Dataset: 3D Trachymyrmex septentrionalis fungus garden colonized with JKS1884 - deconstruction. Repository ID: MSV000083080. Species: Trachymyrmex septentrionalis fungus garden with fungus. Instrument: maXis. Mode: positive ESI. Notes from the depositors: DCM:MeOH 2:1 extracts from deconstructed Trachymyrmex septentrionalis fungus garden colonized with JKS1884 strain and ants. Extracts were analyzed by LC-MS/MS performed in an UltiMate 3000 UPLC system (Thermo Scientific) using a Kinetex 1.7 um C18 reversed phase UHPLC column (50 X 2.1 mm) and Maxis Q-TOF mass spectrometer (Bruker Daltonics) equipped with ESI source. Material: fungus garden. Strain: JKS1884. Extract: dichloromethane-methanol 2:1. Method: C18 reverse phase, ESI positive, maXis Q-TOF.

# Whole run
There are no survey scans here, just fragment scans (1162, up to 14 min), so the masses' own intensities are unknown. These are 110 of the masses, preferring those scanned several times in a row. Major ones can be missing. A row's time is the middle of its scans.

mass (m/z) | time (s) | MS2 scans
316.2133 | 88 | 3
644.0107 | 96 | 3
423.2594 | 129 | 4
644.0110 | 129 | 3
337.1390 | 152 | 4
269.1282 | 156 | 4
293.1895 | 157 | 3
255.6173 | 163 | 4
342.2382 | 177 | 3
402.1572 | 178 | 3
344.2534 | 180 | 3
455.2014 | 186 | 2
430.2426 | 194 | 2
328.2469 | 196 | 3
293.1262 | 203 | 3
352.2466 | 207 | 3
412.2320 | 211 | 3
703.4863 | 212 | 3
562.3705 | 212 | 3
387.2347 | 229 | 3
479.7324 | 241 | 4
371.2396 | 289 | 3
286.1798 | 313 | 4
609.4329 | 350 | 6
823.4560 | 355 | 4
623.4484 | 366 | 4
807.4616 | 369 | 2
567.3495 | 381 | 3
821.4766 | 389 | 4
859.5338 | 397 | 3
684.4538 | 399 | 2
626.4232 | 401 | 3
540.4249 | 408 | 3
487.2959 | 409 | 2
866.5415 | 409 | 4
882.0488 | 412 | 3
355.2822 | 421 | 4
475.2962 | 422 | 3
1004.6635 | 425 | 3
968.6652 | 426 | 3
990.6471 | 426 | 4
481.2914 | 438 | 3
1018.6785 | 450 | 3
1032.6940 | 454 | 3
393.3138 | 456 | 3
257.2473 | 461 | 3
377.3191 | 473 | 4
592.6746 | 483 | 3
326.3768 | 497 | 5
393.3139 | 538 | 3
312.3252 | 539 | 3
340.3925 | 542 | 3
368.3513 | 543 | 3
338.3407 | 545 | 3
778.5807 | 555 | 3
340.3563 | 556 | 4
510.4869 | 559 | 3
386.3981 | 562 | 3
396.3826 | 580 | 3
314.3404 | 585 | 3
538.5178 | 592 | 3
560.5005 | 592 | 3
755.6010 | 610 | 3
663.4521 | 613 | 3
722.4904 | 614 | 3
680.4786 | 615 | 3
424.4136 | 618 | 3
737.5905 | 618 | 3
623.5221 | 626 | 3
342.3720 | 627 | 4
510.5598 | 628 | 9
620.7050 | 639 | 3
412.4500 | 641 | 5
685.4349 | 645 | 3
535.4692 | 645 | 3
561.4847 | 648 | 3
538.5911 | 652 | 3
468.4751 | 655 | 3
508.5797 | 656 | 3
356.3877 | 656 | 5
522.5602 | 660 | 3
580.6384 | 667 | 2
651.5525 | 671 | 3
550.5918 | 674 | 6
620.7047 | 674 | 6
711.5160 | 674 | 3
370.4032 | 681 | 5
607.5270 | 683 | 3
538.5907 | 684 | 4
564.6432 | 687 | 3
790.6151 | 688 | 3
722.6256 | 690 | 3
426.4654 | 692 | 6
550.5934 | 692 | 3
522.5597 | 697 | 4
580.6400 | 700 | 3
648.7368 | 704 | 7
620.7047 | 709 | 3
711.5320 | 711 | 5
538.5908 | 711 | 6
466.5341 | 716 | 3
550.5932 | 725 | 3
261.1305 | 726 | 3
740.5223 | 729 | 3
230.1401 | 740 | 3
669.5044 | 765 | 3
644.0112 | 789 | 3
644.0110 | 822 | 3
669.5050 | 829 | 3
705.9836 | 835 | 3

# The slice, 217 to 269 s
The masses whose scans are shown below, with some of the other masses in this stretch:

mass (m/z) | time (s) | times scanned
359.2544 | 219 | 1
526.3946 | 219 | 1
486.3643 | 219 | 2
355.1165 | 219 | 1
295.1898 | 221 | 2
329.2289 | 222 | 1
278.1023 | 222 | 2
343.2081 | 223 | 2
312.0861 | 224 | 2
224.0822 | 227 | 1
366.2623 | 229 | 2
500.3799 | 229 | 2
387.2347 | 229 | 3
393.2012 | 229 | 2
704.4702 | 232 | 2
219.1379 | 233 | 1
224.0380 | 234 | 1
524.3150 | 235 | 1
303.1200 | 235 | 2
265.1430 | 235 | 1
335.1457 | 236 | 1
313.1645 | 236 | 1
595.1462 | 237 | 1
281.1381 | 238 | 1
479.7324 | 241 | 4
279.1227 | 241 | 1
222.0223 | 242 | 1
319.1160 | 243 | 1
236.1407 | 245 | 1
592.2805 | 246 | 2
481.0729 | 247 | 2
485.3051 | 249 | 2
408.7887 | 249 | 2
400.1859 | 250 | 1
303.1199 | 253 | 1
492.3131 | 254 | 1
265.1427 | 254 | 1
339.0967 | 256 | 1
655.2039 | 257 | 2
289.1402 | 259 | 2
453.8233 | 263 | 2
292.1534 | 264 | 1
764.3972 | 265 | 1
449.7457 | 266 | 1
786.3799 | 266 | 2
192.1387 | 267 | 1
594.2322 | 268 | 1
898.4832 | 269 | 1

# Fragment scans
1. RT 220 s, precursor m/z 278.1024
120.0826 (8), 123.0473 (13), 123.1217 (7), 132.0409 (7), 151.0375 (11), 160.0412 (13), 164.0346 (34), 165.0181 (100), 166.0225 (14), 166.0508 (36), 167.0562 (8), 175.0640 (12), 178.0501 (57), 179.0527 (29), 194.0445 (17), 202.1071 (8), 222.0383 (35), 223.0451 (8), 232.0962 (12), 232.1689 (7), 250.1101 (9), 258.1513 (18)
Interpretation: Ion formula probably C14H16NO5+. This scan alone may not settle the call. Estimated probability 0.84.
Peak assignments:
  m/z 164.0346 C8H6NO3+
  m/z 165.0181 C8H5O4+
  m/z 166.0508 C8H8NO3+
  m/z 178.0501 C9H8NO3+
  m/z 194.0445 C9H8NO4+ (loss of C5H8O)
  m/z 232.0962 C13H14NO3+ (loss of CH2O2)

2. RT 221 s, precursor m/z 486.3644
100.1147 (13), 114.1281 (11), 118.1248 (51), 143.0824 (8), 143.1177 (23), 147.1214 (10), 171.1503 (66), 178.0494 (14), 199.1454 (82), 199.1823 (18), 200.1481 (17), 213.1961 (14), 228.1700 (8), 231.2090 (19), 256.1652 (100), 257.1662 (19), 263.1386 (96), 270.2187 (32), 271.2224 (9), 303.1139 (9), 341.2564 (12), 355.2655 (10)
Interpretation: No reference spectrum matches. No formula scored well. Low-mass fragments fit 114.1281 C7H16N+.

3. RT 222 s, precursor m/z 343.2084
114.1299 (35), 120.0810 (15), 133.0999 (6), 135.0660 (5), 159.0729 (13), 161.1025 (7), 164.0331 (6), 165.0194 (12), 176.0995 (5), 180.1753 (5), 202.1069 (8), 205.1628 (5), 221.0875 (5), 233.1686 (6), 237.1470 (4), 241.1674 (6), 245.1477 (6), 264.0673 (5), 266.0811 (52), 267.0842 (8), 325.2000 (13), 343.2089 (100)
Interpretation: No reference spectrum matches. No formula scored well. Low-mass fragments fit 120.0810 C8H10N+. Possible markers: 120.0810 (phenylalanine immonium).

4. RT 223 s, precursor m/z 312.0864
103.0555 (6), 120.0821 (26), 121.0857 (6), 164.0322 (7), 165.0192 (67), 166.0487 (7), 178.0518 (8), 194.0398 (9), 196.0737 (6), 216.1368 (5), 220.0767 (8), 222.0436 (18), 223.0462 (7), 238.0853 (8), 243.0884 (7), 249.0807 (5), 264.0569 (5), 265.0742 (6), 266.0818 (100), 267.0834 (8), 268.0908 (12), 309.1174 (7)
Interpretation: Ion formula probably C17H14NO5+. This scan alone may not settle the call. Estimated probability 0.72.
Peak assignments:
  m/z 165.0192 C8H5O4+
  m/z 220.0767 C15H10NO+ (loss of C2H4O4)
  m/z 238.0853 C15H12NO2+ (loss of C2H2O3)
  m/z 266.0818 C16H12NO3+ (loss of CH2O2)

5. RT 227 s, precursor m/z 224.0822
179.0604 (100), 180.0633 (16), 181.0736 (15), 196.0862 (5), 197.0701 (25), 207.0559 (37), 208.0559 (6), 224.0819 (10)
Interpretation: Best structure, with high confidence: phenazine-1-carboxamide, NC(=O)c1cccc2nc3ccccc3nc12 (C13H9N3O, [M+H]+). Estimated probability 0.94.
Peak assignments:
  m/z 179.0604 C12H7N2+ (loss of CH3NO)
  m/z 196.0862 C12H10N3+ (loss of CO)
  m/z 197.0701 C12H9N2O+ (loss of HCN)
  m/z 207.0559 C13H7N2O+ (loss of NH3)
  m/z 224.0819 precursor
Ranked candidates for C13H9N3O [M+H]+:
  phenazine-1-carboxamide, NC(=O)c1cccc2nc3ccccc3nc12 94%
  other 6%

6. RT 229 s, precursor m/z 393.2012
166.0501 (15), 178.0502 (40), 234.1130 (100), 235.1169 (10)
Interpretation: Ion formula probably C20H29N2O6+. Estimated probability 0.66.
Peak assignments:
  m/z 166.0501 C8H8NO3+
  m/z 178.0502 C9H8NO3+
  m/z 234.1130 C13H16NO3+

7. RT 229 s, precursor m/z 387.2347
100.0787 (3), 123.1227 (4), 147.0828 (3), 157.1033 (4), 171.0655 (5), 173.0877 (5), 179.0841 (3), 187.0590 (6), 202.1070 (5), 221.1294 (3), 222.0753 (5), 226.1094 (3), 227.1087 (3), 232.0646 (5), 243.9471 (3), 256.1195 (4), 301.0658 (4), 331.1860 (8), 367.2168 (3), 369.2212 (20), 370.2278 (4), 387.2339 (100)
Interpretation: The ion is C18H36NaO7+. This scan alone may not settle the call.

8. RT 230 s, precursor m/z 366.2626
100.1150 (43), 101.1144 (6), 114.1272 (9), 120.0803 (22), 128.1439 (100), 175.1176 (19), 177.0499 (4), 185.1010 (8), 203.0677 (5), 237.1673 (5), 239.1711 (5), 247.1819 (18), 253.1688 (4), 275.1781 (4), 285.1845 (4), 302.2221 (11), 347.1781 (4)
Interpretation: Ion formula probably C21H36NO4+. This scan alone may not settle the call. Estimated probability 0.70.
Peak assignments:
  m/z 114.1272 C7H16N+
  m/z 120.0803 C8H10N+
  m/z 128.1439 C8H18N+
  m/z 285.1845 C19H25O2+

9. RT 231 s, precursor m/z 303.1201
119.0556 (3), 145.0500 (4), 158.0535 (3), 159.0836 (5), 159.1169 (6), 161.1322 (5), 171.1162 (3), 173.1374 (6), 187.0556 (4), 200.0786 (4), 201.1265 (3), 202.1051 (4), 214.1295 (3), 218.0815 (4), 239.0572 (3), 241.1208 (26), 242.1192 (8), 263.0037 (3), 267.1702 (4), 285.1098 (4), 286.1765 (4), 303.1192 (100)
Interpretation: The ion is C15H20NaO5+.

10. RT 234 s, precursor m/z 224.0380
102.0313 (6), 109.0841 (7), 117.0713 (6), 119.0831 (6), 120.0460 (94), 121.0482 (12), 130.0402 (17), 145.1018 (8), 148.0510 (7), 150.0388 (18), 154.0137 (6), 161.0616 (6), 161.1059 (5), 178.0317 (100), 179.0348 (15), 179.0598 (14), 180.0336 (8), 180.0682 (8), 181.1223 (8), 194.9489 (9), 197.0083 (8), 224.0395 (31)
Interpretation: Ion formula probably C10H10NO3S+. The call may need more than this one scan. Some main peaks are unassigned, so the spectrum may be mixed.

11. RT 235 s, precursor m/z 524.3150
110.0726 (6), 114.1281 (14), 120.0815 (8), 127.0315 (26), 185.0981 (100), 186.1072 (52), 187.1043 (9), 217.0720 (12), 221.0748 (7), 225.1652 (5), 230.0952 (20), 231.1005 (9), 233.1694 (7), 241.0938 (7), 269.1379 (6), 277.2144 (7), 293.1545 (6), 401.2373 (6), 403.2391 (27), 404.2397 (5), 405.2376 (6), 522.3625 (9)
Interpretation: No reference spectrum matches. No formula scored well. Low-mass fragments fit 120.0815 C8H10N+, 114.1281 C7H16N+.

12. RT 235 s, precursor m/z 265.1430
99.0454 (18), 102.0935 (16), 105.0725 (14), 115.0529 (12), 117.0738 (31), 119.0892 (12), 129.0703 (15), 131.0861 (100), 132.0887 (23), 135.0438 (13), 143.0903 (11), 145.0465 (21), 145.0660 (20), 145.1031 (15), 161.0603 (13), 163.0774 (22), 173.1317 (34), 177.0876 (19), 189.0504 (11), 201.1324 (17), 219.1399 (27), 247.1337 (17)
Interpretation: C15H21O4+; most likely C15H20O4 as [M+H]+. No structure assigned.

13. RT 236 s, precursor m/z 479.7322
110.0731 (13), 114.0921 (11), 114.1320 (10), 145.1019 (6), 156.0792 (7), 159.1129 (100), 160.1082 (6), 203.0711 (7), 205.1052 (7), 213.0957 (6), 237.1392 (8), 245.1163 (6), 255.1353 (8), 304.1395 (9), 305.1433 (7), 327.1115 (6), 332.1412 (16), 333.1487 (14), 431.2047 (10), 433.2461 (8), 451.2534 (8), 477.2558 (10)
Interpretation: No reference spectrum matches. No formula scored well. Low-mass fragments fit 159.1129 C7H15N2O2+, 145.1019 C11H13+, 114.0921 C6H12NO+.

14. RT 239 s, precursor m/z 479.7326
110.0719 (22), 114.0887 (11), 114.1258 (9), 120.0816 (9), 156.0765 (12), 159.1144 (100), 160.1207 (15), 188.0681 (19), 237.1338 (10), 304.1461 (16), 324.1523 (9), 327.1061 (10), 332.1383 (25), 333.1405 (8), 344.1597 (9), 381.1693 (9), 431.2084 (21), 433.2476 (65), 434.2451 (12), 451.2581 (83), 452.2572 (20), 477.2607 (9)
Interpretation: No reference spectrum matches. No formula scored well. Low-mass fragments fit 156.0765 C6H10N3O2+, 120.0816 C8H10N+.

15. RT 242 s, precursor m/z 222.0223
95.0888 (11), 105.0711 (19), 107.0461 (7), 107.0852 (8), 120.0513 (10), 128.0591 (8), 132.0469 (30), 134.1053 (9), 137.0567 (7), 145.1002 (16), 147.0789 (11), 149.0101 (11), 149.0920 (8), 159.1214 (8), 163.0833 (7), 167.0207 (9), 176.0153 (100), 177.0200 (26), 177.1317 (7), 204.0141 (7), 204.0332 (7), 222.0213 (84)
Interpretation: The ion is C10H8NO3S+. This scan alone may not settle the call.

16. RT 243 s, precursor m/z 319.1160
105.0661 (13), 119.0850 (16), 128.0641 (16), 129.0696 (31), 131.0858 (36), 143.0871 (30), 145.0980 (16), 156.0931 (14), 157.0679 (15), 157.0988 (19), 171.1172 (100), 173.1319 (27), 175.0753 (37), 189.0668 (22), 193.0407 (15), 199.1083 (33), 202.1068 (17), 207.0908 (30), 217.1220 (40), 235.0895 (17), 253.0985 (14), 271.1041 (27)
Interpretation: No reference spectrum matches. No formula scored well. Low-mass fragments fit 173.1319 C13H17+, 171.1172 C13H15+, 131.0858 C10H11+, 129.0696 C10H9+, 119.0850 C9H11+, 105.0661 C3H9N2O2+.

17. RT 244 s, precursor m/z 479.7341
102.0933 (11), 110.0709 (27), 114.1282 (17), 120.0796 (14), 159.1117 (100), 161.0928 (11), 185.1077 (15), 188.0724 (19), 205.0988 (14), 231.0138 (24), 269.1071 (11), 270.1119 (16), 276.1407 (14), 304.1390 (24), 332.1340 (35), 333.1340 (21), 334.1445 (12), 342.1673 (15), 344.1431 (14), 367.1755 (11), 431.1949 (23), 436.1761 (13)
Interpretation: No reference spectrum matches. No formula scored well. Low-mass fragments fit 114.1282 C7H16N+, 110.0709 C5H8N3+. Possible markers: 110.0709 (histidine immonium).

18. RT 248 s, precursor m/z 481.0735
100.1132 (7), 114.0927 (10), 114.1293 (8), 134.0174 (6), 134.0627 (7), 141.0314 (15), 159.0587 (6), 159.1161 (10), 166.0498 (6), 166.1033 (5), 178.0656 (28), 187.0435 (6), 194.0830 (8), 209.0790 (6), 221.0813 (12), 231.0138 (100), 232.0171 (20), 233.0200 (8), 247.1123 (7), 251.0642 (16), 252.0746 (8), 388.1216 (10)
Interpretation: C20H21N2O8S2+; most likely C20H20N2O8S2 as [M+H]+. No structure assigned. This scan alone may not settle the call. Estimated probability 0.76.
Peak assignments:
  m/z 134.0627 C5H12NOS+
  m/z 159.0587 C6H11N2OS+
  m/z 159.1161 C12H15+
  m/z 166.0498 C8H8NO3+
  m/z 178.0656 C13H8N+
  m/z 221.0813 C12H13O4+
  m/z 251.0642 C15H11N2S+
Ranked candidates for C20H20N2O8S2 [M+H]+:
  Gliovirin, COc1ccc(C2SSC34CC56OC5C=CC(O)C6ON3C(=O)C2NC4=O)c(O)c1OC 13%
  COc1ccc(C2SC3NC(=O)C4(CC56OC5C=CC(O)C6ON4C3=O)S2)c(O)c1OC 4%
  other 83%

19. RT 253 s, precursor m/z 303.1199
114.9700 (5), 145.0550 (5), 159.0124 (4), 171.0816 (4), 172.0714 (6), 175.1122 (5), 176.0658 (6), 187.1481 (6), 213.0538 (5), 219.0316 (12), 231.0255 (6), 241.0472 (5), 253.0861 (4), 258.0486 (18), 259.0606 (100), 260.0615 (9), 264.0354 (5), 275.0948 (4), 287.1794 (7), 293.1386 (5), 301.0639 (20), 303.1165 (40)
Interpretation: Ion formula probably C15H20NaO5+. Some main peaks are unassigned, so the spectrum may be mixed.

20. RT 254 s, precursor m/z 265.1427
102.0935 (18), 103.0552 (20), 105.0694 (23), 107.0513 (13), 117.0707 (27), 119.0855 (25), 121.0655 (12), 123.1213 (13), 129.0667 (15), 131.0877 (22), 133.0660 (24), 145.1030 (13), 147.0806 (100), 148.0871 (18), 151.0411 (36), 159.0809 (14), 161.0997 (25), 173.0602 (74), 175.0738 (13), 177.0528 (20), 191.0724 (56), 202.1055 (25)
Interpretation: The ion is C15H21O4+. Some main peaks are unassigned, so the spectrum may be mixed.

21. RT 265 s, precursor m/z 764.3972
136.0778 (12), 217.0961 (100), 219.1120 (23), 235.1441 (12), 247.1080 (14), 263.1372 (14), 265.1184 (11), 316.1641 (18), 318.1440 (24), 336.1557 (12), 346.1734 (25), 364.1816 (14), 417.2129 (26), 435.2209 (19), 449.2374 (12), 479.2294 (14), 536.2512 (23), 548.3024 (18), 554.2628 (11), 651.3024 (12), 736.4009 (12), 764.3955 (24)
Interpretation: Tentatively Talaromin A, CCC(C)C1NC(=O)C(C)NC(=O)C(C(C)O)NC(=O)C(Cc2ccc(O)cc2)NC(=O)C(C(C)C)NC(=O)c2ccccc2NC(=O)C2CCCN2C1=O or a related isomer (C39H53N7O9, [M+H]+). Estimated probability 0.51.
Peak assignments:
  m/z 219.1120 C12H15N2O2+
  m/z 235.1441 C13H19N2O2+
  m/z 247.1080 C13H15N2O3+
  m/z 318.1440 C16H20N3O4+
  m/z 435.2209 C16H31N6O8+
  m/z 536.2512 C28H34N5O6+
  m/z 651.3024 C34H43N4O9+
  m/z 736.4009 C38H54N7O8+ (loss of CO)
  m/z 764.3955 precursor
Ranked candidates for C39H53N7O9 [M+H]+:
  Talaromin A, CCC(C)C1NC(=O)C(C)NC(=O)C(C(C)O)NC(=O)C(Cc2ccc(O)cc2)NC(=O)C(C(C)C)NC(=O)c2ccccc2NC(=O)C2CCCN2C1=O 20%
  other 80%

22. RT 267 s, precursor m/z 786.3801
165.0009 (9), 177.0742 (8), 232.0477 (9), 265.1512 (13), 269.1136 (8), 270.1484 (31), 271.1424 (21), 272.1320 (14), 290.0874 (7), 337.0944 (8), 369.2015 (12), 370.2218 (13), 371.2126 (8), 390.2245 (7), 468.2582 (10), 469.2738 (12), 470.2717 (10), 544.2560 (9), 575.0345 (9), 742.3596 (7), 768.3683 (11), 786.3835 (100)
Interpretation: Elutes with scan 21, and together they fit one molecule, C39H53N7O9, as [M+H]+ there and [M+Na]+ here. That would make the ion C39H53N7NaO9+.
Peak assignments:
  m/z 177.0742 C6H10N4NaO+
  m/z 270.1484 C17H20NO2+
  m/z 271.1424 C14H20N2NaO2+
  m/z 768.3683 C39H51N7NaO8+ (loss of H2O)
  m/z 786.3835 precursor
Ranked candidates for C39H53N7O9 [M+Na]+:
  Talaromin A, CCC(C)C1NC(=O)C(C)NC(=O)C(C(C)O)NC(=O)C(Cc2ccc(O)cc2)NC(=O)C(C(C)C)NC(=O)c2ccccc2NC(=O)C2CCCN2C1=O 10%
  other 90%

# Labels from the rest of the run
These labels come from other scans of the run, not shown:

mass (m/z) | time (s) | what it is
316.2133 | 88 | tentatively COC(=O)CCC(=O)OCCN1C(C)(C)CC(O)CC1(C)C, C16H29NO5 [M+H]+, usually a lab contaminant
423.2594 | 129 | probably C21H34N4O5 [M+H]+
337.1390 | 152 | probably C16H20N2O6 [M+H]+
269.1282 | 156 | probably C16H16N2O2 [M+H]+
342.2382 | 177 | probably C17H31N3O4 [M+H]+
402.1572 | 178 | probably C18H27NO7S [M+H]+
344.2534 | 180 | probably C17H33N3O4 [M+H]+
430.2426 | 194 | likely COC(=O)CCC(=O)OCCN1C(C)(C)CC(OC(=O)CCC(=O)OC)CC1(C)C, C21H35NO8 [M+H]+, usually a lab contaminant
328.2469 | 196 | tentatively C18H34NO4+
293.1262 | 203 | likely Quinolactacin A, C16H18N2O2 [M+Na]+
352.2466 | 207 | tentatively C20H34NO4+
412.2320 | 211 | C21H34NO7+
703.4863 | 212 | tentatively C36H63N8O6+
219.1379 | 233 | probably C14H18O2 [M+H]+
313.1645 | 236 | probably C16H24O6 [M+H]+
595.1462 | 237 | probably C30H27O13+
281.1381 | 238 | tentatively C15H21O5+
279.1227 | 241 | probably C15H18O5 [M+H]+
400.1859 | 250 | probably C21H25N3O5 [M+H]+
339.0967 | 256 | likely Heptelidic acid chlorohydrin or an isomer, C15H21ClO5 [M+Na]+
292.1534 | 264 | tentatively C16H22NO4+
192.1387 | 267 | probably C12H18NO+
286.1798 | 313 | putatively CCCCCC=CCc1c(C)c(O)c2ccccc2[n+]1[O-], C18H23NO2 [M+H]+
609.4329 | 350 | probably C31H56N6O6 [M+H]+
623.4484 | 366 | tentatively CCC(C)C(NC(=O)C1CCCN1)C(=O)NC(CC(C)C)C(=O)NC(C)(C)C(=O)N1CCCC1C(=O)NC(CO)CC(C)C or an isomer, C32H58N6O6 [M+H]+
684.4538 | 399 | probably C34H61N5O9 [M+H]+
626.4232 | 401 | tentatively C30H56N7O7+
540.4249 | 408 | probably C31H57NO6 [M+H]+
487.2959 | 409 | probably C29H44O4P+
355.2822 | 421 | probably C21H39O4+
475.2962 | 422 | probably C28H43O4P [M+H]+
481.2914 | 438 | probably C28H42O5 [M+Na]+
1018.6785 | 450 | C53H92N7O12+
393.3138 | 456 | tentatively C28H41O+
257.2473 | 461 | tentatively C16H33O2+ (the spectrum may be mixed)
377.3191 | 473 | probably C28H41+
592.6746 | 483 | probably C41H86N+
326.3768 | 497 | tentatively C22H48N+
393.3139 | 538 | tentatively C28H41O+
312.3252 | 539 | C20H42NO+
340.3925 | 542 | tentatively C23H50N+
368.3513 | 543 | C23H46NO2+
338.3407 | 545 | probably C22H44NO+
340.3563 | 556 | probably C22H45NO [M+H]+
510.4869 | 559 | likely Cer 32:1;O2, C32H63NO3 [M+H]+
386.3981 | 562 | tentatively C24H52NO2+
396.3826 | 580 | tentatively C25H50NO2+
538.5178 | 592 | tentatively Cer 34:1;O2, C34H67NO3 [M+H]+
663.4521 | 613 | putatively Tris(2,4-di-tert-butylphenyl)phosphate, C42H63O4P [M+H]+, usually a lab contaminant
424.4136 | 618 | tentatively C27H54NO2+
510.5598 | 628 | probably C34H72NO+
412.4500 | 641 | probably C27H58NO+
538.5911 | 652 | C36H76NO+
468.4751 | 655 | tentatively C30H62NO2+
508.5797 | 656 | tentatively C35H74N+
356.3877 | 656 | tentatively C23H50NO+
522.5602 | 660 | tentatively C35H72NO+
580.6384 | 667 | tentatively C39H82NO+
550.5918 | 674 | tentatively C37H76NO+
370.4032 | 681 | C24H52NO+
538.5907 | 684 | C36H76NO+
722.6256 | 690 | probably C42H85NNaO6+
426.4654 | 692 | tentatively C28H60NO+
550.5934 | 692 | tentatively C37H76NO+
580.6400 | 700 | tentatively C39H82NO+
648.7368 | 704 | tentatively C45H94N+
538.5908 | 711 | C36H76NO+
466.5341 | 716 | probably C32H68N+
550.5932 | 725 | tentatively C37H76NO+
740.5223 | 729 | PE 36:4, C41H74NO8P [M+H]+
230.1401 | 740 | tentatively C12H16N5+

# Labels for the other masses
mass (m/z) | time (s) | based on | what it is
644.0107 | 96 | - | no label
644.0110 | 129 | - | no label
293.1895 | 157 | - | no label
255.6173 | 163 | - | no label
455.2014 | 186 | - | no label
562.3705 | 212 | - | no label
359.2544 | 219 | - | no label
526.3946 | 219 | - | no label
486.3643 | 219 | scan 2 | no label
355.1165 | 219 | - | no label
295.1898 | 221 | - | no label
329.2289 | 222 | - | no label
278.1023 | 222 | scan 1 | tentatively C14H16NO5+
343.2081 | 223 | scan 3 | no label
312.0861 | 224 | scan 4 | tentatively C17H14NO5+
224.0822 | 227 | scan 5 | phenazine-1-carboxamide, C13H9N3O [M+H]+
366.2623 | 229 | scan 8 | tentatively C21H36NO4+
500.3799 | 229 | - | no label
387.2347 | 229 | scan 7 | probably C18H36NaO7+
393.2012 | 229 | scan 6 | tentatively C20H29N2O6+
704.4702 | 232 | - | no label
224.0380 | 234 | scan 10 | tentatively C10H10NO3S+ (the spectrum may be mixed)
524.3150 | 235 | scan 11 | no label
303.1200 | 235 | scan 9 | probably C15H20NaO5+
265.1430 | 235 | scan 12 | probably C15H20O4 [M+H]+
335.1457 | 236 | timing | probably [M+Na]+ of the molecule that gives 313.1645 (C16H24O6)
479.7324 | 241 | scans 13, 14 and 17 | no label
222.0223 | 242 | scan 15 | probably C10H8NO3S+
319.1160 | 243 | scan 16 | no label
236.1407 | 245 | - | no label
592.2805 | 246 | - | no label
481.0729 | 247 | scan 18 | probably C20H20N2O8S2 [M+H]+
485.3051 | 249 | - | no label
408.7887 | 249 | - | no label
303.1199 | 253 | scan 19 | tentatively C15H20NaO5+ (the spectrum may be mixed)
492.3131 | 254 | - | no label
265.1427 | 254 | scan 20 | probably C15H21O4+ (the spectrum may be mixed)
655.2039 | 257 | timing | probably [2M+Na]+ of the molecule that gives 339.0967 (likely Heptelidic acid chlorohydrin or an isomer)
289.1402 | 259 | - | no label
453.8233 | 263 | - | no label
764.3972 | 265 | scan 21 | tentatively Talaromin A or an isomer, C39H53N7O9 [M+H]+
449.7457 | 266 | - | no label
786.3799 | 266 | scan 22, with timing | probably [M+Na]+ of the molecule that gives 764.3972 (tentatively Talaromin A or an isomer)
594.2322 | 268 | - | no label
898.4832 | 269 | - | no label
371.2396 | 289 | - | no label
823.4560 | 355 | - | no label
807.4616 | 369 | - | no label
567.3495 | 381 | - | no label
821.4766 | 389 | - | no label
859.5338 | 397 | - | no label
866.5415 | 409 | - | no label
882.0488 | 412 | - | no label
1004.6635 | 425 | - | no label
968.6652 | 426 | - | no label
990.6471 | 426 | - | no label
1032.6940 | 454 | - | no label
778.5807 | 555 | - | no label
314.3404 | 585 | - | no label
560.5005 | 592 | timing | probably [M+Na]+ of the molecule that gives 538.5178 (tentatively Cer 34:1;O2)
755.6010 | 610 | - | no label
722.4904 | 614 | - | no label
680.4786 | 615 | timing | probably [M+NH4]+ of the molecule that gives 663.4521 (putatively Tris(2,4-di-tert-butylphenyl)phosphate), usually a lab contaminant
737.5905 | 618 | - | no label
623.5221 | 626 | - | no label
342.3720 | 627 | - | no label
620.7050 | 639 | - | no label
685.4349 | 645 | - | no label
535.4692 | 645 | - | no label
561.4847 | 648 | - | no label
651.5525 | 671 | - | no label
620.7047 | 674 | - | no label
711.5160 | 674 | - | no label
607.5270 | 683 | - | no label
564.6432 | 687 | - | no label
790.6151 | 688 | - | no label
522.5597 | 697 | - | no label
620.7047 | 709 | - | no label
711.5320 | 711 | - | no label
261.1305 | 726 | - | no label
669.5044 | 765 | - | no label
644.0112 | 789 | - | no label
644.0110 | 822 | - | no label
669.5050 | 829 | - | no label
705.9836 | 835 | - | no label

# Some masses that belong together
- At 236 s, 2 masses probably come from one molecule, C16H24O6: 313.1645 [M+H]+ and 335.1457 [M+Na]+.
- At 256 s, 2 masses probably come from one molecule, likely Heptelidic acid chlorohydrin or an isomer (C15H21ClO5): 339.0967 [M+Na]+ and 655.2039 [2M+Na]+.
- At 265 s, 2 masses probably come from one molecule, tentatively Talaromin A or an isomer (C39H53N7O9): 764.3972 [M+H]+ and 786.3799 [M+Na]+.
- At 592 s, 2 masses probably come from one molecule, tentatively Cer 34:1;O2 (C34H67NO3): 538.5178 [M+H]+ and 560.5005 [M+Na]+.
- At 613 s, 2 masses probably come from one molecule, putatively Tris(2,4-di-tert-butylphenyl)phosphate (C42H63O4P), usually a lab contaminant: 663.4521 [M+H]+ and 680.4786 [M+NH4]+.